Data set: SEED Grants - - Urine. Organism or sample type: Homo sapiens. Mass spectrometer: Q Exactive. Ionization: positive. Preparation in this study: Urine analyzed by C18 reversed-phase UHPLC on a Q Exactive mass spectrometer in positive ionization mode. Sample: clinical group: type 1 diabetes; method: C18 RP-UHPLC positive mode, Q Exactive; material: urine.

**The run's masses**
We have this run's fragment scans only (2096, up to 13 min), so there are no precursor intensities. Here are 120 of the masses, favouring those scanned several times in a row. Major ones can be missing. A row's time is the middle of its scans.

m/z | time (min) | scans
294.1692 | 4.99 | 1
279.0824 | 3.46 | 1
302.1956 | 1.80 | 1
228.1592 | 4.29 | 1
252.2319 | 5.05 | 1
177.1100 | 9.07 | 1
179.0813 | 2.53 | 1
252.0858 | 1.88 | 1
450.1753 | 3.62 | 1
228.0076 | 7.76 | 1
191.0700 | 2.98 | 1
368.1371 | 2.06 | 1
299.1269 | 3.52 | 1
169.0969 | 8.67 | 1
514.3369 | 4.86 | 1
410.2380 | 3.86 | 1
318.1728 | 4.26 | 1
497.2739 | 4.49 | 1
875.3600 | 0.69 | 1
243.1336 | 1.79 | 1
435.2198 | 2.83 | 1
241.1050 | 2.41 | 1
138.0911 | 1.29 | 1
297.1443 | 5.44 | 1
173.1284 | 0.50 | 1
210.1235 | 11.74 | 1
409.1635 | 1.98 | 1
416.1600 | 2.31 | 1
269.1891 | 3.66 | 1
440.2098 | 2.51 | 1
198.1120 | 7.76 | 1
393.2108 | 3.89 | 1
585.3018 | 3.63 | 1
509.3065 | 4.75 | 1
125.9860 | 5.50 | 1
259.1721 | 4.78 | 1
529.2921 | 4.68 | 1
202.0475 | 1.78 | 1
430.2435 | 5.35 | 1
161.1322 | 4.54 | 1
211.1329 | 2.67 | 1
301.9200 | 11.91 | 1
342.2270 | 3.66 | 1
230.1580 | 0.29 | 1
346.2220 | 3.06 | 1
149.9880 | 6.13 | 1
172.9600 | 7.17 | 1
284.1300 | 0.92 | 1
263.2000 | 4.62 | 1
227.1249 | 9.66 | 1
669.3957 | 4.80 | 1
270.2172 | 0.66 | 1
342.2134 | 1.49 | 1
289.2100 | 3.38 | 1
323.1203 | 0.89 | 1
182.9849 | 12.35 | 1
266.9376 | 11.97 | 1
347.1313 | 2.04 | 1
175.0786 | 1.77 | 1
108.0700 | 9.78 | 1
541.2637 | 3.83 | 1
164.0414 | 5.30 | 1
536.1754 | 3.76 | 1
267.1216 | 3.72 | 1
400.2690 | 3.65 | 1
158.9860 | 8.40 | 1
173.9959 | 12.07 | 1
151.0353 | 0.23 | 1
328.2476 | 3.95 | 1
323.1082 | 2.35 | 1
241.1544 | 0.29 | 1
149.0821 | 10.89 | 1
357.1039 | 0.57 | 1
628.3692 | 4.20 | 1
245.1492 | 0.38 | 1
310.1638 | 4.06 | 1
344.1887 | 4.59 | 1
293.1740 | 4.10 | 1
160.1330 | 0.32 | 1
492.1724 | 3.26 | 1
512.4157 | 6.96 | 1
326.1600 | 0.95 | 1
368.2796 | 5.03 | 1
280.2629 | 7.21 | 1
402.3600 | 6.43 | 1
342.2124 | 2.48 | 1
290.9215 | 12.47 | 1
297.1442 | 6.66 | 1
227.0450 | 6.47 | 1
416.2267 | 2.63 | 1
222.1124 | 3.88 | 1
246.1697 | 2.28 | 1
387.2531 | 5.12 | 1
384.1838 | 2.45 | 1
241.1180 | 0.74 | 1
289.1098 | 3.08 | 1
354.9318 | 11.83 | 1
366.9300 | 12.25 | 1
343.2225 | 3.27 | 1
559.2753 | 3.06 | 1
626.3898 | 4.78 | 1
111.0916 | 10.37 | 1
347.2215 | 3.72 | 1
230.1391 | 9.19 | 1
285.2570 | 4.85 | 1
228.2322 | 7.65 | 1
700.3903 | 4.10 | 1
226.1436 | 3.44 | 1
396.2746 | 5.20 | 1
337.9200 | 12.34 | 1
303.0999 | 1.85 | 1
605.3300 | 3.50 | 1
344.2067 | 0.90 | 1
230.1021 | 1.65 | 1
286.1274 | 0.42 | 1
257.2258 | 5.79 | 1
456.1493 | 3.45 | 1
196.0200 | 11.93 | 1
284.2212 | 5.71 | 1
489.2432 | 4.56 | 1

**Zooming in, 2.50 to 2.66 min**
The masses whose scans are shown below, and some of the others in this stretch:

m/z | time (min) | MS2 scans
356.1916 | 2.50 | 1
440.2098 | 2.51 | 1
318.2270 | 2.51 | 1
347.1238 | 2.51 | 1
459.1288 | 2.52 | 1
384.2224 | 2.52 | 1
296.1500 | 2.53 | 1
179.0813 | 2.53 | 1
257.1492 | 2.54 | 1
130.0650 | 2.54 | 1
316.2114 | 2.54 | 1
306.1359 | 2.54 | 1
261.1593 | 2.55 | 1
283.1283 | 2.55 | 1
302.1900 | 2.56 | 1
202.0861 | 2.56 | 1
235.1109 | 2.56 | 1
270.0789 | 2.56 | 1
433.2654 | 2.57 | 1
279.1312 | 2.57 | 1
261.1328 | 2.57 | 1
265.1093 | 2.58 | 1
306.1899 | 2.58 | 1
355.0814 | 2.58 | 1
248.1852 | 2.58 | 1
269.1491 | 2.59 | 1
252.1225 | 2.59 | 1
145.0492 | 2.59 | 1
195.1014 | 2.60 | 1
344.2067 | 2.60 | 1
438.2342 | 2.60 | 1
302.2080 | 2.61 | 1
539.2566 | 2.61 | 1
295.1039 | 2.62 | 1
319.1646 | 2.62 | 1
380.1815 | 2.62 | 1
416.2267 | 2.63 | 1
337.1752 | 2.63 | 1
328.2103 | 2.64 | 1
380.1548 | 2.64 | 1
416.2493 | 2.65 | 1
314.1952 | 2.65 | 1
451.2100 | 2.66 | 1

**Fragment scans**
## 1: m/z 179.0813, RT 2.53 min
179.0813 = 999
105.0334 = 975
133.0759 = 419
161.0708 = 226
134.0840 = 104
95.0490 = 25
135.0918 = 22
Composition C9H11N2O2+; not identified further.
Peaks:
105.0334 C7H5O+ (C2H6N2O lost)
133.0759 C8H9N2+ (CH2O2 lost)
134.0840 C8H10N2+•
161.0708 C9H9N2O+ (H2O lost)
179.0813 C9H11N2O2+ (precursor)

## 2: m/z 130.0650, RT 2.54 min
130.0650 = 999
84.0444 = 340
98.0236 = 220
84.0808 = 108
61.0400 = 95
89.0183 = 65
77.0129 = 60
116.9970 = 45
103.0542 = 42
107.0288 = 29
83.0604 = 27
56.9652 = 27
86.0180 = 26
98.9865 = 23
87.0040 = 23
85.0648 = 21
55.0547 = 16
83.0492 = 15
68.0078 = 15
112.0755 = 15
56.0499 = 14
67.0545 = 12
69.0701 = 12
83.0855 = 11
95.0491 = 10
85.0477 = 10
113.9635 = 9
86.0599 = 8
Composition C9H8N+; not identified further. Possibly formed in the source.

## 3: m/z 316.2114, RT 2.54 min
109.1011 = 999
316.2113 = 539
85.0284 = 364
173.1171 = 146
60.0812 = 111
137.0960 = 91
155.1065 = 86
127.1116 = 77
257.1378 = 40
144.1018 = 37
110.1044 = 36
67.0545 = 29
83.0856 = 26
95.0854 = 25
A weak lead: CAR 9:1;O, C16H29NO5, [M+H]+.
Peaks:
60.0812 C3H10N+
85.0284 C4H5O2+
109.1011 C8H13+
127.1116 C8H15O+
137.0960 C9H13O+
155.1065 C9H15O2+
173.1171 C9H17O3+
257.1378 C13H21O5+ (C3H9N lost)
316.2113 C16H30NO5+ (precursor)

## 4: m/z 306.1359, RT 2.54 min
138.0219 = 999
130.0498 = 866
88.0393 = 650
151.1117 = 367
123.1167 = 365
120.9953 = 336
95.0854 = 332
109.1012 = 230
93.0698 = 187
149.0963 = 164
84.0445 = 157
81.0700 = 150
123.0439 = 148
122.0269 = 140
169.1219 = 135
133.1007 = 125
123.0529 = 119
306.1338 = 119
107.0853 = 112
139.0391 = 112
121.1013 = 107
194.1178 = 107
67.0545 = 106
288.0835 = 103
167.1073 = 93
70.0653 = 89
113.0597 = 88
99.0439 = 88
Tentative formulas, best first: C13H24NO5S+ 0.65. If right, neutral C13H23NO5S, [M+H]+. Under C13H24NO5S+: assigned ions: 194.1178 C11H16NO2+, 169.1219 C10H17O2+, 167.1073 C10H15O2+, 151.1117 C10H15O+, 149.0963 C10H13O+, 139.0391 C7H7O3+, 138.0219 C3H8NO3S+, 133.1007 C10H13+, 130.0498 C5H8NO3+, 123.1167 C9H15+, 123.0439 C7H7O2+, 122.0269 C3H8NO2S+, 121.1013 C9H13+, 120.9953 C3H5O3S+, 113.0597 C6H9O2+, 109.1012 C8H13+, 107.0853 C8H11+, 99.0439 C5H7O2+, 95.0854 C7H11+, 93.0698 C7H9+, 88.0393 C3H6NO2+, 84.0445 C4H6NO+, 81.0700 C6H9+, 70.0653 C4H8N+, 67.0545 C5H7+.

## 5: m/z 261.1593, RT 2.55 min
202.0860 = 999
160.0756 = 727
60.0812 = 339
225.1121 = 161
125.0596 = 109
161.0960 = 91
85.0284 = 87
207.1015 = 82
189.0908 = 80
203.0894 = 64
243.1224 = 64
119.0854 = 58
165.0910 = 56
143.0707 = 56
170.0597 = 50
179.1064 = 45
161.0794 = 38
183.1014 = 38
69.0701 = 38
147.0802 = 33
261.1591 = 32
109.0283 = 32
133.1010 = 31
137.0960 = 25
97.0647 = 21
[M]+ of C15H21N2O2, probably COC(=O)C(Cc1c[nH]c2ccccc12)[N+](C)(C)C.
Peaks:
60.0812 C3H10N+ protonated trimethylamine
85.0284 C4H5O2+
119.0854 C9H11+
125.0596 C7H9O2+
160.0756 C10H10NO+
161.0960 C11H13O+
165.0910 C10H13O2+ (C5H8N2 lost)
179.1064 C11H15O2+ (C4H6N2 lost)
189.0908 C12H13O2+ (C3H8N2 lost)
202.0860 C12H12NO2+ (C3H9N lost)
261.1591 C15H21N2O2+ (precursor)
Structure candidates for C15H21N2O2 [M]+, most likely first:
0.72 COC(=O)C(Cc1c[nH]c2ccccc12)[N+](C)(C)C
0.28 something else

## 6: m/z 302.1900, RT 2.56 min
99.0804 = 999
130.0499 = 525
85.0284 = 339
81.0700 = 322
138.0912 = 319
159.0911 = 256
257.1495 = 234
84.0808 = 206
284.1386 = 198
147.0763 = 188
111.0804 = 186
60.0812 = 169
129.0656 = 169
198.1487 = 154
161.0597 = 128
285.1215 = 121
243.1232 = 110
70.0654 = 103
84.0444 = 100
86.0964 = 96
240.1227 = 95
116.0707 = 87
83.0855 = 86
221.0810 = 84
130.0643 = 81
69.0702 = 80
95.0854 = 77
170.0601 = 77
Small ions: 138.0912 C8H12NO+, 129.0656 C5H9N2O2+, 116.0707 C5H10NO2+, 111.0804 C7H11O+, 99.0804 C6H11O+, 95.0854 C7H11+, 86.0964 C5H12N+, 85.0284 C4H5O2+, 84.0808 C5H10N+, 84.0444 C4H6NO+, 83.0855 C6H11+, 81.0700 C6H9+, 70.0654 C4H8N+, 69.0702 C5H9+, 60.0812 C3H10N+. Often a marker: 85.0284 (the acylcarnitine marker), 84.0808 (lysine or pipecolate immonium); isomers are possible.

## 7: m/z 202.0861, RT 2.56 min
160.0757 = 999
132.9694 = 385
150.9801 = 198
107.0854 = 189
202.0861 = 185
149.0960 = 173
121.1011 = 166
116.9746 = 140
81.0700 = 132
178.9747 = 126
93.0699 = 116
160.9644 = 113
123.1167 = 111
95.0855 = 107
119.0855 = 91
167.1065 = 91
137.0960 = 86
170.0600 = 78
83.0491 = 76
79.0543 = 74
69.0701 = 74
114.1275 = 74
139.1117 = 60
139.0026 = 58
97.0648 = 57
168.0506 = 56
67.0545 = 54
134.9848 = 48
Best ion formula, uncertain: C12H12NO2+.

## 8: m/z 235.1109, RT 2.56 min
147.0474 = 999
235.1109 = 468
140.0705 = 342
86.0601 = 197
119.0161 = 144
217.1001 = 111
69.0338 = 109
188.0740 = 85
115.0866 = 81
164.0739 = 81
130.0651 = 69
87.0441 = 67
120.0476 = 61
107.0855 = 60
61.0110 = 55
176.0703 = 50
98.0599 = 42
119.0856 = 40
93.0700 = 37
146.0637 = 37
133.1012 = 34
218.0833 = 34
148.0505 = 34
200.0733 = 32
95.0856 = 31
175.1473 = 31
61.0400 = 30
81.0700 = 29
Ion C9H19N2O3S+, likely [M+H]+ of C9H18N2O3S; structure open. Likely class: Carboxylic acids and derivatives.
Peaks:
61.0110 C2H5S+
69.0338 C4H5O+
86.0601 C4H8NO+
87.0441 C4H7O2+
98.0599 C5H8NO+
107.0855 C8H11+
115.0866 C5H11N2O+
119.0161 C4H7O2S+
119.0856 C9H11+
120.0476 C4H10NOS+
130.0651 C9H8N+
140.0705 C7H10NO2+
147.0474 C6H11O2S+ (C3H8N2O lost)
164.0739 C6H14NO2S+ (C3H5NO lost)
188.0740 C8H14NO2S+ (CH5NO lost)
217.1001 C9H17N2O2S+ (H2O lost)
235.1109 C9H19N2O3S+ (precursor)

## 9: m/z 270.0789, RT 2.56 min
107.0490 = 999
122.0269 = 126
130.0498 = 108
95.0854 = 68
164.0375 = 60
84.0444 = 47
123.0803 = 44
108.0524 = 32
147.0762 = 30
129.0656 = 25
Ion C12H16NO4S+, likely [M+H]+ of C12H15NO4S; structure open.
Peaks:
84.0444 C4H6NO+
95.0854 C7H11+
107.0490 C7H7O+
122.0269 C3H8NO2S+
123.0803 C8H11O+
130.0498 C5H8NO3+
164.0375 C5H10NO3S+

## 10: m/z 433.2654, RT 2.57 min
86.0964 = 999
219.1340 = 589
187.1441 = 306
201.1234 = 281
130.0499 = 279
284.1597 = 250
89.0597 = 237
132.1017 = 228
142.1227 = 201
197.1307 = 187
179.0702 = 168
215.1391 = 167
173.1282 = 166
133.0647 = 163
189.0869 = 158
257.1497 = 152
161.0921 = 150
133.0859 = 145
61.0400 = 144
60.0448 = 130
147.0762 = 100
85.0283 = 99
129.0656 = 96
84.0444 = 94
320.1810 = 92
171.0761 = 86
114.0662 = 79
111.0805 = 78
Ion C19H37N4O7+, likely [M+H]+ of C19H36N4O7; structure open.
Peaks:
60.0448 C2H6NO+
84.0444 C4H6NO+
85.0283 C4H5O2+
86.0964 C5H12N+
89.0597 C4H9O2+
111.0805 C7H11O+
114.0662 C4H8N3O+
129.0656 C5H9N2O2+
130.0499 C5H8NO3+
132.1017 C6H14NO2+
133.0647 C9H9O+
133.0859 C6H13O3+
142.1227 C8H16NO+
147.0762 C5H11N2O3+
161.0921 C6H13N2O3+
171.0761 C7H11N2O3+
173.1282 C8H17N2O2+
179.0702 C10H11O3+
187.1441 C9H19N2O2+
189.0869 C7H13N2O4+
201.1234 C9H17N2O3+
215.1391 C10H19N2O3+
219.1340 C9H19N2O4+
257.1497 C12H21N2O4+
284.1597 C13H22N3O4+
320.1810 C13H26N3O6+

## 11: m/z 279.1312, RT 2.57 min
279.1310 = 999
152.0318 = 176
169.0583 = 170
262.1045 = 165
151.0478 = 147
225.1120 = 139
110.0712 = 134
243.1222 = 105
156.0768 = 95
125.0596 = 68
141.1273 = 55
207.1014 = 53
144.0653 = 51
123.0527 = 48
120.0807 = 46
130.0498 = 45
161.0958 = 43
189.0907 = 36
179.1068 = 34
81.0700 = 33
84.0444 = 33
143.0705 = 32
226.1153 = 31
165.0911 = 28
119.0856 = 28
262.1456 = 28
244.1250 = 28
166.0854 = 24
Ion C12H20N2NaO4+, likely [M+Na]+ of C12H20N2O4; structure open.
Peaks:
81.0700 C6H9+
84.0444 C4H6NO+
119.0856 C9H11+
120.0807 C8H10N+
123.0527 C4H8N2NaO+
125.0596 C7H9O2+
130.0498 C5H8NO3+
141.1273 C9H17O+
143.0705 C7H11O3+
144.0653 C6H10NO3+
151.0478 C5H8N2NaO2+
152.0318 C5H7NNaO3+
161.0958 C11H13O+
165.0911 C10H13O2+
166.0854 C9H12NO2+
169.0583 C5H10N2NaO3+
179.1068 C11H15O2+
189.0907 C12H13O2+
207.1014 C12H15O3+
225.1120 C12H17O4+ (H3N2Na lost)
262.1045 C12H17NNaO4+ (NH3 lost)
279.1310 C12H20N2NaO4+ (precursor)
Structure candidates for C12H20N2O4 [M+Na]+, most likely first:
0.12 5-amino-2-(hept-2-enoylamino)-5-oxopentanoic acid, CCCCC=CC(=O)NC(CCC(N)=O)C(=O)O (in silico)
0.06 N(2)-[(2E)-3-methylhex-2-enoyl]-glutamine, CCCC(C)=CC(=O)NC(CCC(N)=O)C(=O)O
0.82 something else

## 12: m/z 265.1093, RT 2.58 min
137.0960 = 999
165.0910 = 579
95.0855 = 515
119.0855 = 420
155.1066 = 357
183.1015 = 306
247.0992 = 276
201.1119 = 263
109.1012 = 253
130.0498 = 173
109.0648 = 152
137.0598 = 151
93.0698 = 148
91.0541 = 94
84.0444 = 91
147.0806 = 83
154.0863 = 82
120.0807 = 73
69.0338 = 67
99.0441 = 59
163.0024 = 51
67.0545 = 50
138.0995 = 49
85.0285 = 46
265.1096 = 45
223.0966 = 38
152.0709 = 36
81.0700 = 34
Tentative formulas, best first: C11H21O5S+ 0.81; C14H18ClN2O+ 0.11. If right, neutral C11H20O5S, [M+H]+. Under C11H21O5S+: assigned ions: 247.0992 C11H19O4S+, 201.1119 C10H17O4+, 183.1015 C10H15O3+, 165.0910 C10H13O2+, 155.1066 C9H15O2+, 147.0806 C10H11O+, 137.0960 C9H13O+, 137.0598 C8H9O2+, 119.0855 C9H11+, 109.1012 C8H13+, 109.0648 C7H9O+, 99.0441 C5H7O2+, 95.0855 C7H11+, 93.0698 C7H9+, 91.0541 C7H7+, 85.0285 C4H5O2+, 69.0338 C4H5O+, 67.0545 C5H7+. Losses from the precursor: H2O to 247.0992.

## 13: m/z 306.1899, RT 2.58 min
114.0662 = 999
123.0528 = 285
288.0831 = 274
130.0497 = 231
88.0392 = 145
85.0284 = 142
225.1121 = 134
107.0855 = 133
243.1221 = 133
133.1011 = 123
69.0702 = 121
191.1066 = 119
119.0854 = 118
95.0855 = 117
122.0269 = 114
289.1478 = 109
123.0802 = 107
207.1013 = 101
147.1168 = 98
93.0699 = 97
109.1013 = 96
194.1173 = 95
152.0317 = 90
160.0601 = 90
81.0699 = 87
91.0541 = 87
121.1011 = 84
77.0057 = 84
Best ion formula, uncertain: C14H28NO6+. Another ion of the same compound would help confirm this.
Peaks:
69.0702 C5H9+
81.0699 C6H9+
85.0284 C4H5O2+
88.0392 C3H6NO2+
91.0541 C7H7+
93.0699 C7H9+
95.0855 C7H11+
107.0855 C8H11+
109.1013 C8H13+
119.0854 C9H11+
121.1011 C9H13+
123.0802 C8H11O+
130.0497 C5H8NO3+
133.1011 C10H13+
147.1168 C11H15+
160.0601 C6H10NO4+
191.1066 C12H15O2+
194.1173 C11H16NO2+
207.1013 C12H15O3+
225.1121 C12H17O4+
243.1221 C12H19O5+

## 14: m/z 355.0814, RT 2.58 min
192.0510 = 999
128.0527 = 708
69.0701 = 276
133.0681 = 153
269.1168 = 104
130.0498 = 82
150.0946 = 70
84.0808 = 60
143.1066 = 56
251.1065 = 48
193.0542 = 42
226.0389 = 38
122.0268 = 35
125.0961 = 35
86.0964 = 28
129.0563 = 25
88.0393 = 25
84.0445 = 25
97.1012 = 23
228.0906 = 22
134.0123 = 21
Ion C12H23N2O4S3+, likely [M+H]+ of C12H22N2O4S3; structure open. Likely class: Carboxylic acids and derivatives.
Peaks:
69.0701 C5H9+
84.0808 C5H10N+
128.0527 C6H10NS+
130.0498 C5H8NO3+
133.0681 C6H13OS+
143.1066 C8H15O2+
150.0946 C6H16NOS+
192.0510 C7H14NOS2+
251.1065 C9H19N2O4S+

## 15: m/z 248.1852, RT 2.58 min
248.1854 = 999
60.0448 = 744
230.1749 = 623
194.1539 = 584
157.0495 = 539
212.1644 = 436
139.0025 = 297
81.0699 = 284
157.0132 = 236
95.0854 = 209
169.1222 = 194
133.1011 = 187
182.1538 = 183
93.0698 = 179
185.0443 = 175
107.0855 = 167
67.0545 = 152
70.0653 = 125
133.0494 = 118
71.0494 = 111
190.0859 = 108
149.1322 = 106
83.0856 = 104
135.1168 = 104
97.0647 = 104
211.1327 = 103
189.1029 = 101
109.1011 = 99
Ion C12H26NO4+, likely [M+H]+ of C12H25NO4; structure open.
Peaks:
60.0448 C2H6NO+
67.0545 C5H7+
70.0653 C4H8N+
71.0494 C4H7O+
81.0699 C6H9+
83.0856 C6H11+
93.0698 C7H9+
95.0854 C7H11+
97.0647 C6H9O+
107.0855 C8H11+
109.1011 C8H13+
133.0494 C5H9O4+
133.1011 C10H13+
135.1168 C10H15+
149.1322 C11H17+
169.1222 C10H17O2+
182.1538 C11H20NO+
194.1539 C12H20NO+ (3 H2O lost)
212.1644 C12H22NO2+ (2 H2O lost)
230.1749 C12H24NO3+ (H2O lost)
248.1854 C12H26NO4+ (precursor)

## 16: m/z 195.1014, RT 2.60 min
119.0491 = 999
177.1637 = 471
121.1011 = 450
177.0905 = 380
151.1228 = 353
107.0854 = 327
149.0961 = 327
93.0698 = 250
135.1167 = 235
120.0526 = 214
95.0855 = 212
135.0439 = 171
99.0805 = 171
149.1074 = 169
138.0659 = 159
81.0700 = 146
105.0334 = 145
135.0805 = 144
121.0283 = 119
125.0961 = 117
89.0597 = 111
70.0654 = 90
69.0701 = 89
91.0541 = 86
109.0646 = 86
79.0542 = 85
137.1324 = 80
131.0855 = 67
Ion C11H15O3+, likely [M+H]+ of C11H14O3; structure open.
Peaks:
69.0701 C5H9+
79.0542 C6H7+
81.0700 C6H9+
91.0541 C7H7+
93.0698 C7H9+
95.0855 C7H11+
99.0805 C6H11O+ (C5H4O2 lost)
105.0334 C7H5O+ (C4H10O2 lost)
107.0854 C8H11+ (C3H4O3 lost)
109.0646 C7H9O+ (C4H6O2 lost)
119.0491 C8H7O+ (C3H8O2 lost)
121.0283 C7H5O2+ (C4H10O lost)
121.1011 C9H13+ (C2H2O3 lost)
125.0961 C8H13O+ (C3H2O2 lost)
131.0855 C10H11+ (CH2O2 + H2O lost)
135.0439 C8H7O2+ (C3H8O lost)
135.0805 C9H11O+ (C2H4O2 lost)
149.0961 C10H13O+ (CH2O2 lost)
177.0905 C11H13O2+ (H2O lost)

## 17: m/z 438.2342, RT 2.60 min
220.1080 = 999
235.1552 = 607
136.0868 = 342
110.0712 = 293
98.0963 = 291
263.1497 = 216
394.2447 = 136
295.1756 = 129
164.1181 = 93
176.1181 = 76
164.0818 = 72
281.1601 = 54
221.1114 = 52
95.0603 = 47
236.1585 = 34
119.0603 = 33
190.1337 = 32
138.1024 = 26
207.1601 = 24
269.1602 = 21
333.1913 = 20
Ion C20H32N5O6+, likely [2M+NH4]+ of C10H14N2O3; structure open. Another ion of the same compound would help confirm this.
Peaks:
95.0603 C5H7N2+
98.0963 C6H12N+
110.0712 C5H8N3+
136.0868 C7H10N3+
164.0818 C8H10N3O+
164.1181 C9H14N3+
176.1181 C10H14N3+
220.1080 C11H14N3O2+
235.1552 C12H19N4O+
281.1601 C13H21N4O3+
295.1756 C14H23N4O3+
394.2447 C19H32N5O4+ (CO2 lost)

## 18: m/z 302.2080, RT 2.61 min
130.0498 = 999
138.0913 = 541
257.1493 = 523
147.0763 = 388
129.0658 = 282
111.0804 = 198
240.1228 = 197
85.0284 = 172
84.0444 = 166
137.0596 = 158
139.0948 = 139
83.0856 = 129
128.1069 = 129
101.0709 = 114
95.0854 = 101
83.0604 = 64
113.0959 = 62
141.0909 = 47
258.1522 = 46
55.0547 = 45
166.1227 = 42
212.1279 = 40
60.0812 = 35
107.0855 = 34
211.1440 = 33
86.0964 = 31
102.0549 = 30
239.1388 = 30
Losses from the precursor: C2H7N to 257.1493. Small ions: 147.0763 C5H11N2O3+, 138.0913 C8H12NO+, 130.0498 C5H8NO3+, 129.0658 C5H9N2O2+, 128.1069 C7H14NO+, 113.0959 C7H13O+, 111.0804 C7H11O+, 101.0709 C4H9N2O+, 95.0854 C7H11+, 85.0284 C4H5O2+, 84.0444 C4H6NO+, 83.0856 C6H11+, 83.0604 C4H7N2+. Often a marker: 85.0284 (the acylcarnitine marker), 84.0444 (glutamate or glutamine fragment); isomers are possible.

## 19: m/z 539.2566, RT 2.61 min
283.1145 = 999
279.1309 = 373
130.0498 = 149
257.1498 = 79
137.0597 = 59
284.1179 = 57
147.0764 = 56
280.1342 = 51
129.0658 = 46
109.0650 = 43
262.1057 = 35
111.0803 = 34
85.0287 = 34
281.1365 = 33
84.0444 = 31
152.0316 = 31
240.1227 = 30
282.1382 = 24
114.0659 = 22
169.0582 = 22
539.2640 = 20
Ion C24H40N2NaO10+, likely [M+Na]+ of C24H40N2O10; structure open.
Peaks:
109.0650 C7H9O+
129.0658 C5H9N2O2+
130.0498 C5H8NO3+
137.0597 C8H9O2+
147.0764 C5H11N2O3+
257.1498 C12H21N2O4+
279.1309 C12H20N2NaO4+

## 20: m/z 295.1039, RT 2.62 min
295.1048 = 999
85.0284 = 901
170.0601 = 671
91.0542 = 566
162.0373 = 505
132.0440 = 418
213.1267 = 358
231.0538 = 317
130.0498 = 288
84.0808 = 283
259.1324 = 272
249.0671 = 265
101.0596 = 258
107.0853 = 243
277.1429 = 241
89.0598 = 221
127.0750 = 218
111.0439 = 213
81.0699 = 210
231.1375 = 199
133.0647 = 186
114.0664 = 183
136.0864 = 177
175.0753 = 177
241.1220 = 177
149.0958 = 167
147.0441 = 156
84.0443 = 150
Small ions: 149.0958 C10H13O+, 136.0864 C7H10N3+, 130.0498 C5H8NO3+, 111.0439 C6H7O2+, 107.0853 C8H11+, 101.0596 C5H9O2+, 91.0542 C7H7+, 89.0598 C4H9O2+, 85.0284 C4H5O2+, 84.0808 C5H10N+, 84.0443 C4H6NO+, 81.0699 C6H9+. Often a marker: 91.0542 (benzyl or tropylium), 89.0598 (polyethylene glycol unit), 84.0808 (lysine or pipecolate immonium); isomers are possible.

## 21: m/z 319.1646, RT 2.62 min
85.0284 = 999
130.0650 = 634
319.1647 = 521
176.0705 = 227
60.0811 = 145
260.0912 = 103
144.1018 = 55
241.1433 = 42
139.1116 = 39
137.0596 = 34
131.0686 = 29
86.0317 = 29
[M+H]+ of C17H22N2O4, probably C[N+](C)(C)CC(CC(=O)[O-])OC(=O)Cc1c[nH]c2ccccc12.
Peaks:
60.0811 C3H10N+ protonated trimethylamine
85.0284 C4H5O2+ acylcarnitine marker
130.0650 C9H8N+ indolylmethyl (quinolinium)
144.1018 C7H14NO2+
176.0705 C10H10NO2+
241.1433 C13H21O4+ (C4H2N2 lost)
260.0912 C14H14NO4+ (C3H9N lost)
319.1647 C17H23N2O4+ (precursor)
Structure candidates for C17H22N2O4 [M+H]+, most likely first:
0.72 C[N+](C)(C)CC(CC(=O)[O-])OC(=O)Cc1c[nH]c2ccccc12
0.28 something else

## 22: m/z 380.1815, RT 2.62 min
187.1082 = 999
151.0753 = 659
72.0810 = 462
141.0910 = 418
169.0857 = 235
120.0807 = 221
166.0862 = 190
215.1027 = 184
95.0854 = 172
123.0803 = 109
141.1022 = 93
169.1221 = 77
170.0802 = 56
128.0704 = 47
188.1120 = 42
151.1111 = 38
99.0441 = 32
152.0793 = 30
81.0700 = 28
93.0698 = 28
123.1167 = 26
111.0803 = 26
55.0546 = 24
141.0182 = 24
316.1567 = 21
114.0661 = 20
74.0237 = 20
[M+H]+ of C18H25N3O6; a weak lead is Asp-Val-Phe, CC(C)C(NC(=O)C(N)CC(=O)O)C(=O)NC(Cc1ccccc1)C(=O)O or something close to it.
Peaks:
72.0810 C4H10N+
95.0854 C7H11+
120.0807 C8H10N+
123.0803 C8H11O+
128.0704 C6H10NO2+
141.0910 C8H13O2+
141.1022 C7H13N2O+
151.0753 C9H11O2+
166.0862 C9H12NO2+
169.0857 C9H13O3+
169.1221 C10H17O2+
170.0802 C8H12NO3+
187.1082 C8H15N2O3+
215.1027 C9H15N2O4+
Structure candidates for C18H25N3O6 [M+H]+, most likely first:
0.29 Asp-Val-Phe, CC(C)C(NC(=O)C(N)CC(=O)O)C(=O)NC(Cc1ccccc1)C(=O)O
0.71 something else

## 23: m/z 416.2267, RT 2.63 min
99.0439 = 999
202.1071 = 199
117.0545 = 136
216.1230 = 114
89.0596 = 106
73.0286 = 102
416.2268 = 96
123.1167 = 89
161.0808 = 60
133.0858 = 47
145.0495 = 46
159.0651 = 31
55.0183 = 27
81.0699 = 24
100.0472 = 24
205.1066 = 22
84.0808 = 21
Best ion formula, uncertain: C20H34NO8+.
Peaks:
73.0286 C3H5O2+
89.0596 C4H9O2+
99.0439 C5H7O2+
117.0545 C5H9O3+
123.1167 C9H15+
133.0858 C6H13O3+
145.0495 C6H9O4+
161.0808 C7H13O4+
202.1071 C9H16NO4+
216.1230 C10H18NO4+
416.2268 C20H34NO8+ (precursor)

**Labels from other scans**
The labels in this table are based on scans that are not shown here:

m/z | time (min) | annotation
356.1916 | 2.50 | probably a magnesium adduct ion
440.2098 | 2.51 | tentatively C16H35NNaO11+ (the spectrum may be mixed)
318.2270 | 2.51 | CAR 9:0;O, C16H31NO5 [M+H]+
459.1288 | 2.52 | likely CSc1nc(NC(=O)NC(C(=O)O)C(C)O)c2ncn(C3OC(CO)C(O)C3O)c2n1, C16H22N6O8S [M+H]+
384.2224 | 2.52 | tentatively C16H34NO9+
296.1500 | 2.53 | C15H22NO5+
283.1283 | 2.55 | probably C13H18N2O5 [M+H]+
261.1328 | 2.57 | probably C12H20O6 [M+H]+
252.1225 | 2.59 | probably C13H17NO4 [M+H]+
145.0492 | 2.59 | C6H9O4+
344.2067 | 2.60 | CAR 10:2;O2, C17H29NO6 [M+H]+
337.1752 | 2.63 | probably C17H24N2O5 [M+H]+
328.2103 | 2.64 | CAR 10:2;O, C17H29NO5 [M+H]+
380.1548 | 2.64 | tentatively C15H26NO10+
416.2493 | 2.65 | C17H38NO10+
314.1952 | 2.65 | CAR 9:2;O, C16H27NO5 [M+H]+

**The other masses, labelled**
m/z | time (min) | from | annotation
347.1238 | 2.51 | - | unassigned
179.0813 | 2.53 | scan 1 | C9H11N2O2+
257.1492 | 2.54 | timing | probably [M+H]+ of the molecule that gives 279.1312 (C12H20N2O4)
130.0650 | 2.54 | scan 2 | probably C9H8N+
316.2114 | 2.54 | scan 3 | tentatively CAR 9:1;O, C16H29NO5 [M+H]+
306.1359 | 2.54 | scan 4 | unassigned
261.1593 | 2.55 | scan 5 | likely COC(=O)C(Cc1c[nH]c2ccccc12)[N+](C)(C)C, C15H21N2O2 [M]+
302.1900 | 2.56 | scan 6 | unassigned
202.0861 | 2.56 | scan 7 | tentatively C12H12NO2+
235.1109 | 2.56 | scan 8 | probably C9H18N2O3S [M+H]+
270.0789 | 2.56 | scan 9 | probably C12H15NO4S [M+H]+
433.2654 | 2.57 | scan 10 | probably C19H36N4O7 [M+H]+
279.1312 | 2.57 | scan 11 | probably C12H20N2O4 [M+Na]+
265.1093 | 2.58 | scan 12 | unassigned
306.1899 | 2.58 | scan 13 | tentatively C14H28NO6+
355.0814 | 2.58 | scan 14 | probably C12H22N2O4S3 [M+H]+
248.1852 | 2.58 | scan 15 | probably C12H25NO4 [M+H]+
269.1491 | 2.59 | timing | probably [M+NH4]+ of the molecule that gives 252.1225 (C13H17NO4)
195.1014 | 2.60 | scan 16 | probably C11H14O3 [M+H]+
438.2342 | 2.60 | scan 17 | probably C10H14N2O3 [2M+NH4]+
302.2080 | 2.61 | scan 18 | unassigned
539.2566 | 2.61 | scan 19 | probably C24H40N2O10 [M+Na]+
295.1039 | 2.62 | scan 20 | unassigned
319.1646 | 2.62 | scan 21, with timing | likely C[N+](C)(C)CC(CC(=O)[O-])OC(=O)Cc1c[nH]c2ccccc12, C17H22N2O4 [M+H]+, though it may just be [M+H-H2O]+ of the molecule that gives 337.1752 (C17H24N2O5)
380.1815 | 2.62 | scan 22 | tentatively Asp-Val-Phe or an isomer, C18H25N3O6 [M+H]+
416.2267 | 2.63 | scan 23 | tentatively C20H34NO8+
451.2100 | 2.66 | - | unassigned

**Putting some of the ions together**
- At 2.57 min, 2 masses probably come from one molecule, C12H20N2O4: 279.1312 [M+Na]+ and 257.1492 [M+H]+.
- At 2.59 min, 2 masses probably come from one molecule, C13H17NO4: 252.1225 [M+H]+ and 269.1491 [M+NH4]+.